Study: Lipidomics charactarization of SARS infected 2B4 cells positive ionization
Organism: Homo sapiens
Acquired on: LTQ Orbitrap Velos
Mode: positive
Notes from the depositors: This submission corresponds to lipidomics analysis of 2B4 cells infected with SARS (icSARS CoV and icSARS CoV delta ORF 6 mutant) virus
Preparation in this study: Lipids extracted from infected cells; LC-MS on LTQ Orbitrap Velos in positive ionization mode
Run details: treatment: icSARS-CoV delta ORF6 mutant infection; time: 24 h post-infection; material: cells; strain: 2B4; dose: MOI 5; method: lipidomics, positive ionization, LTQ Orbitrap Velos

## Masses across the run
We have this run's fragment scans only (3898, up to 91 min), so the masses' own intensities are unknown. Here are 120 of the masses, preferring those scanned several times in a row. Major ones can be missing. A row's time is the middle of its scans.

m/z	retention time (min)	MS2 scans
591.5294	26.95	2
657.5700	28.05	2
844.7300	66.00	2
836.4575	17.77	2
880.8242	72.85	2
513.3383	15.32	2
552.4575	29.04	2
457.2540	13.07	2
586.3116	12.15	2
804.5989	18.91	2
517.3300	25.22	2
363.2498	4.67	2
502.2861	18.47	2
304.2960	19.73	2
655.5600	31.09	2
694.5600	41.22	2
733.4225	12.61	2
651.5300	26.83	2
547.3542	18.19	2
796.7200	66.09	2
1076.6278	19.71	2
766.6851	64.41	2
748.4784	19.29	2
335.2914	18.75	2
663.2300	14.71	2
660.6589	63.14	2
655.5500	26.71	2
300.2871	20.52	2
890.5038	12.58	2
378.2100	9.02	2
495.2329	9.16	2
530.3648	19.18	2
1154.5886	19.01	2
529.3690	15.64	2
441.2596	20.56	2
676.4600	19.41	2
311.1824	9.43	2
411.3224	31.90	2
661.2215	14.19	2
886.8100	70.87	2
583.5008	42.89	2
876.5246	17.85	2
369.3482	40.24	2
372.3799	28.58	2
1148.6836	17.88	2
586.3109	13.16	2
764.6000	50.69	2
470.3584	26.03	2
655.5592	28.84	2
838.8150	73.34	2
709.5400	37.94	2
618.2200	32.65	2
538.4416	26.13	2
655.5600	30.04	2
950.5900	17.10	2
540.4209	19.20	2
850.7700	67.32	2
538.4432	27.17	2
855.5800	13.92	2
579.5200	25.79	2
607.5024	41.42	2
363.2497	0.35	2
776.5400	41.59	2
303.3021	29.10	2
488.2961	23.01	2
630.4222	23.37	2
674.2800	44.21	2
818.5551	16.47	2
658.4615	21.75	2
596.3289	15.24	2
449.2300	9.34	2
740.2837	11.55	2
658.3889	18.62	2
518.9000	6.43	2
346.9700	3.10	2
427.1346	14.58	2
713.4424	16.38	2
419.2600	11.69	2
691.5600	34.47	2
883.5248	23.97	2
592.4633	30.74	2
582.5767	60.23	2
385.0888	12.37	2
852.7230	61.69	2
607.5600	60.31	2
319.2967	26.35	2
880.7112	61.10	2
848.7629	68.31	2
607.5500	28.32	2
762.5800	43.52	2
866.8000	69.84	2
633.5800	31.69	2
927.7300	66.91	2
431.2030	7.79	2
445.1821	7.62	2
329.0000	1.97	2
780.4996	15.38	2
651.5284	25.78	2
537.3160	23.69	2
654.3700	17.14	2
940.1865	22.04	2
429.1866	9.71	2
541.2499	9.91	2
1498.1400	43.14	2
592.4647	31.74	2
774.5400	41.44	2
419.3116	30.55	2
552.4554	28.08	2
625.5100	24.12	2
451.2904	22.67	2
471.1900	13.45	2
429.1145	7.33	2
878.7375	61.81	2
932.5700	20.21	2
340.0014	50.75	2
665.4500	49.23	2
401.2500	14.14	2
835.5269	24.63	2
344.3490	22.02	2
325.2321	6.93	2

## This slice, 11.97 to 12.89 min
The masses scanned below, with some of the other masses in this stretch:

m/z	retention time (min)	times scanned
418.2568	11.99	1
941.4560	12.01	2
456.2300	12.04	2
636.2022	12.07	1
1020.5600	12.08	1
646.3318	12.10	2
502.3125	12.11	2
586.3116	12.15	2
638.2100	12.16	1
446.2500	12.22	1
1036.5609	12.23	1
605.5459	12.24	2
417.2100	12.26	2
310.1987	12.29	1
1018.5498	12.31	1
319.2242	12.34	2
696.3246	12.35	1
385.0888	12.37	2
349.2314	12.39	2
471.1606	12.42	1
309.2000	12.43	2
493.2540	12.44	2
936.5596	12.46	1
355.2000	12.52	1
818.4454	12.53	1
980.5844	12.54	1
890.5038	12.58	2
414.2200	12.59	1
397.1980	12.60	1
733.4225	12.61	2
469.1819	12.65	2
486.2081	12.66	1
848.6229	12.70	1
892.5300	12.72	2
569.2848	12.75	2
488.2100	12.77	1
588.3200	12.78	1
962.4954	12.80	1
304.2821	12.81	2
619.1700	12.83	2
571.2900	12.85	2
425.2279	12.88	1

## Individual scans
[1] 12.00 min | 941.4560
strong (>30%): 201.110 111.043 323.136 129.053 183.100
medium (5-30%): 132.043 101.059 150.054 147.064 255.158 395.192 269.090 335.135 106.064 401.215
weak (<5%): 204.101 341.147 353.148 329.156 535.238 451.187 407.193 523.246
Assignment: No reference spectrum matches. Formula: undetermined. Fragments with one fitting formula: 147.064 C6H11O4+, 129.053 C6H9O3+, 111.043 C6H7O2+, 106.064 C7H8N+, 101.059 C5H9O2+.

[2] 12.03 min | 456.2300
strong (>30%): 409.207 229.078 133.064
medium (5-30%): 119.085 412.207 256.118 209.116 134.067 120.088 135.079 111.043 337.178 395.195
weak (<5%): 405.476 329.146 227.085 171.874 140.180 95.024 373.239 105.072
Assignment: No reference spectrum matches. Formula: undetermined. Fragments with one fitting formula: 135.079 C9H11O+, 119.085 C9H11+, 111.043 C6H7O2+.

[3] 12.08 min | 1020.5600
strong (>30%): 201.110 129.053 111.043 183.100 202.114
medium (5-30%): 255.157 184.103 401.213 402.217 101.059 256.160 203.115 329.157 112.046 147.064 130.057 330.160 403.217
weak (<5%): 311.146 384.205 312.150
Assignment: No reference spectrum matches. Formula: undetermined. Fragments with one fitting formula: 129.053 C6H9O3+, 111.043 C6H7O2+, 101.059 C5H9O2+.

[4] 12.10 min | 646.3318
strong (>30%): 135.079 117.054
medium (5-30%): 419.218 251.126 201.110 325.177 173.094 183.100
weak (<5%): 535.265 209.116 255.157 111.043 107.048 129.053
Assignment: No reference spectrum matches. Formula candidates: C38H48NO8+, score 0.63. The first would be C38H47NO8 as [M+H]+. If C38H48NO8+: fragment formulas: 535.265 C32H39O7+, 419.218 C27H31O4+, 325.177 C21H25O3+, 251.126 C14H19O4+, 201.110 C10H17O4+, 183.100 C10H15O3+, 173.094 C12H13O+, 135.079 C9H11O+, 117.054 C5H9O3+.

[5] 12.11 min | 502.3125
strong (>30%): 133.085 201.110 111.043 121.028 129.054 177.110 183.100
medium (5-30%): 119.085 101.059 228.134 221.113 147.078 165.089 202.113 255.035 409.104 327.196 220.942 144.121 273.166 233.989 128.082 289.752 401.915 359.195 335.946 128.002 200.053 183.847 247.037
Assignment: Ion formula probably C29H44NO6+. A better scan would help confirm this. (p = 0.68).
Assigned peaks:
  101.059 C5H9O2+
  111.043 C6H7O2+
  119.085 C9H11+
  121.028 C7H5O2+
  129.054 C6H9O3+
  165.089 C10H13O2+
  183.100 C10H15O3+
  201.110 C10H17O4+

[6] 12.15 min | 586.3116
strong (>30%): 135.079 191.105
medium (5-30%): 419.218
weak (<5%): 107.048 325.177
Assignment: Likely formula C36H40O6 ([M+NH4]+, ion C36H44NO6+). (p = 0.99). Likely class: Benzene and substituted derivatives.
Candidates for C36H40O6 [M+NH4]+, with the chance of each:
  56% CC(C)(c1ccc(O)cc1)c1ccc(OCC(O)COc2ccc(C(C)(C)c3ccc(OCC4CO4)cc3)cc2)cc1
  12% CC1(C)c2ccc(cc2)OCC(O)COc2ccc(cc2)C(C)(C)c2ccc(cc2)OCC(O)COc2ccc1cc2
  32% none of these
Assigned peaks:
  135.079 C9H11O+
  191.105 C12H15O2+
  419.218 C27H31O4+

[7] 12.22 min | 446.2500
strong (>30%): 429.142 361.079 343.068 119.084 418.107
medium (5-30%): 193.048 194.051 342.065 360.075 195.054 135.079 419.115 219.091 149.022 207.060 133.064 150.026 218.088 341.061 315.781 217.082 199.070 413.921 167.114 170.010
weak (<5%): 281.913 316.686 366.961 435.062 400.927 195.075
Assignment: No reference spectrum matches. Formula: undetermined. Fragments with one fitting formula: 149.022 C8H5O3+, 135.079 C9H11O+, 119.084 C9H11+.

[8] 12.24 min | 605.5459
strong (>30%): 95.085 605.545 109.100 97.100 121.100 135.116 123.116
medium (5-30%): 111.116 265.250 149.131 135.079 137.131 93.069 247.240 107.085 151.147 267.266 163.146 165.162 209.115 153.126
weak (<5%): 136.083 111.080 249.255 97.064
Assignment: The ion is C39H73O4+. (p = 1.00). Likely class: Glycerolipids.
Assigned peaks:
  93.069 C7H9+
  95.085 C7H11+
  97.100 C7H13+
  107.085 C8H11+
  109.100 C8H13+
  111.116 C8H15+
  121.100 C9H13+
  123.116 C9H15+
  135.079 C9H11O+
  135.116 C10H15+
  137.131 C10H17+
  149.131 C11H17+
  151.147 C11H19+
  153.126 C10H17O+
  163.146 C12H19+
  165.162 C12H21+
  209.115 C12H17O3+
  247.240 C18H31+
  265.250 C18H33O+
  267.266 C18H35O+
  605.545 precursor

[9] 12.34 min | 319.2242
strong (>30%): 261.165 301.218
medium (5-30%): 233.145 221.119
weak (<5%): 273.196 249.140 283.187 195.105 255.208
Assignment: The ion is C20H31O3+. A better scan would help confirm this. Much of the strong signal is not assigned to this ion.

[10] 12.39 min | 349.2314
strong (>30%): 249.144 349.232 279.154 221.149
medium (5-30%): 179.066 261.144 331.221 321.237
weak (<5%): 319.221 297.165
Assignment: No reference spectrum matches. Formula candidates: C19H34NaO4+, score 0.10.

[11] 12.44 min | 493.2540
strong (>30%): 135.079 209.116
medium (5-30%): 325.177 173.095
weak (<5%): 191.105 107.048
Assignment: The ion is C30H37O6+. (p = 0.99). Likely class: Benzene and substituted derivatives.
Assigned peaks:
  135.079 C9H11O+
  173.095 C12H13O+
  209.116 C12H17O3+
  325.177 C21H25O3+

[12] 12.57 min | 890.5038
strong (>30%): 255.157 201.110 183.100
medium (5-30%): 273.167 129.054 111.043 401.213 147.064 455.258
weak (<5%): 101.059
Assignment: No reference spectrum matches. Formula: undetermined. Fragments with one fitting formula: 147.064 C6H11O4+, 129.054 C6H9O3+, 111.043 C6H7O2+.

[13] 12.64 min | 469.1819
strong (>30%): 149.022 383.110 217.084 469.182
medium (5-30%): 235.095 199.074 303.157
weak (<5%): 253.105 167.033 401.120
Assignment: Ion formula probably C26H29O8+. (p = 0.58).
Assigned peaks:
  149.022 C8H5O3+
  199.074 C13H11O2+
  217.084 C13H13O3+
  235.095 C13H15O4+
  253.105 C13H17O5+
  303.157 C18H23O4+
  383.110 C21H19O7+
  469.182 precursor

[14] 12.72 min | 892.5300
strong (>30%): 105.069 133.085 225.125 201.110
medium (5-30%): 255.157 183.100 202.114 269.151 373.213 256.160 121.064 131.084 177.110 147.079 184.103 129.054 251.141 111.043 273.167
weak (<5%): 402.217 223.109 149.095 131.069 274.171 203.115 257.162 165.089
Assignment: Ion formula probably C48H78NO14+. (p = 0.59).
Candidates for C48H74O14 [M+NH4]+, with the chance of each:
  22% CC(c1ccccc1)c1ccc(OCCOCCOCCOCCOCCOCCOCCOCCOCCOCCOCCOCCOCCO)c(C(C)c2ccccc2)c1
  78% none of these
Assigned peaks:
  105.069 C8H9+
  111.043 C6H7O2+
  121.064 C8H9O+
  129.054 C6H9O3+
  131.069 C6H11O3+
  131.084 C10H11+
  147.079 C10H11O+
  149.095 C10H13O+
  183.100 C10H15O3+
  201.110 C10H17O4+
  223.109 C16H15O+
  225.125 C16H17O+
  251.141 C18H19O+
  255.157 C14H23O4+
  269.151 C18H21O2+
  273.167 C14H25O5+
  373.213 C26H29O2+

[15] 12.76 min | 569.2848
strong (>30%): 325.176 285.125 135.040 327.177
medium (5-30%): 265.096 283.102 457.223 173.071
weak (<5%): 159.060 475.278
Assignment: Ion formula probably C36H41O6+. A better scan would help confirm this. Much of the strong signal is not assigned to this ion.

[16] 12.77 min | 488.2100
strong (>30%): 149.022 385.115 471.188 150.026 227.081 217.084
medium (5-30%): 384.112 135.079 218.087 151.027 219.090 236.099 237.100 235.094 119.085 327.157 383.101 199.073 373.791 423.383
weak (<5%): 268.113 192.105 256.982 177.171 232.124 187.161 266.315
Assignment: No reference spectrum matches. Formula: undetermined. Fragments with one fitting formula: 135.079 C9H11O+, 119.085 C9H11+.

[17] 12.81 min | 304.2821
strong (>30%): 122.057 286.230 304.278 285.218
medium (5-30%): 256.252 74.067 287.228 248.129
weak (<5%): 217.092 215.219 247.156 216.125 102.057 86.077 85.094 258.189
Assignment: The ion is C17H38NO3+. A better scan would help confirm this. Much of the strong signal is not assigned to this ion.

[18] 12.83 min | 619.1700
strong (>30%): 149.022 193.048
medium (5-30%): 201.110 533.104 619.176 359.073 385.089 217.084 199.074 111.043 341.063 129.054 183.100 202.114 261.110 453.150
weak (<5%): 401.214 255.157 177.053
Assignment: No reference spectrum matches. Formula: undetermined. Fragments with one fitting formula: 129.054 C6H9O3+, 111.043 C6H7O2+.

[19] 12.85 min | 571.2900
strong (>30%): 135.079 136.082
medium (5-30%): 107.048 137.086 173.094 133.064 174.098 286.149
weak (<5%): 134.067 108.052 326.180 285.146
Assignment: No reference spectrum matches. Formula: undetermined. Fragments with one fitting formula: 173.094 C12H13O+, 135.079 C9H11O+, 107.048 C7H7O+.

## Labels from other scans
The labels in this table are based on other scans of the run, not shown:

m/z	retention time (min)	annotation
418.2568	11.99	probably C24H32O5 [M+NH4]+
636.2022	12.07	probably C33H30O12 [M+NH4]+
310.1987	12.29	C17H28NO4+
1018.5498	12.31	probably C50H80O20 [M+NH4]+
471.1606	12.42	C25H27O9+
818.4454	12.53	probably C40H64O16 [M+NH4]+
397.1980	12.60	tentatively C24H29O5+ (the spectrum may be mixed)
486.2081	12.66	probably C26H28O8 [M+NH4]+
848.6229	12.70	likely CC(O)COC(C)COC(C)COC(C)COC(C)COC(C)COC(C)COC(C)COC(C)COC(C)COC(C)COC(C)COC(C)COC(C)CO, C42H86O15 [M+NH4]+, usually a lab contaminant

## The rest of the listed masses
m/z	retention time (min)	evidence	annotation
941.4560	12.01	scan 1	unknown
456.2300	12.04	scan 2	unknown
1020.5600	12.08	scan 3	unknown
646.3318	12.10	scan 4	unknown
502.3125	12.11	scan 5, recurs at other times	tentatively C29H44NO6+ (perhaps background, or a peak's tail)
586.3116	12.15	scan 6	probably C36H40O6 [M+NH4]+
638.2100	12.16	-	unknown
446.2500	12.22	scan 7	unknown
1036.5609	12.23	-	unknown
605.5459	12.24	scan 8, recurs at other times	C39H73O4+ (perhaps background, or a peak's tail)
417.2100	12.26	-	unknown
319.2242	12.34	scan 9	probably C20H31O3+ (the spectrum may be mixed)
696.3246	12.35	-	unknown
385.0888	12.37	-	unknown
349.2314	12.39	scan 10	unknown
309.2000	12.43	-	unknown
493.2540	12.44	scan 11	C30H37O6+
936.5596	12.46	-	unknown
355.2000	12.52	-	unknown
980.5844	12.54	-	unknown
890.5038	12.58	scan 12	unknown
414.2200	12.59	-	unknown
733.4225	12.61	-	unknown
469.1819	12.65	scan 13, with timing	probably [M+H]+ of the molecule that gives 486.2081 (C26H28O8)
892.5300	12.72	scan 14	tentatively C48H78NO14+
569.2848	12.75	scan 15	tentatively C36H41O6+ (the spectrum may be mixed)
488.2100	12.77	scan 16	unknown
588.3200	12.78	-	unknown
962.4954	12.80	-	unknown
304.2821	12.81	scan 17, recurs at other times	probably C17H38NO3+ (the spectrum may be mixed) (perhaps background, or a peak's tail)
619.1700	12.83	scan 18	unknown
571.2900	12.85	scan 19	unknown
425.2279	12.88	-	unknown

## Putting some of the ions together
- At 12.66 min, 2 masses probably come from one molecule, C26H28O8: 486.2081 [M+NH4]+ and 469.1819 [M+H]+.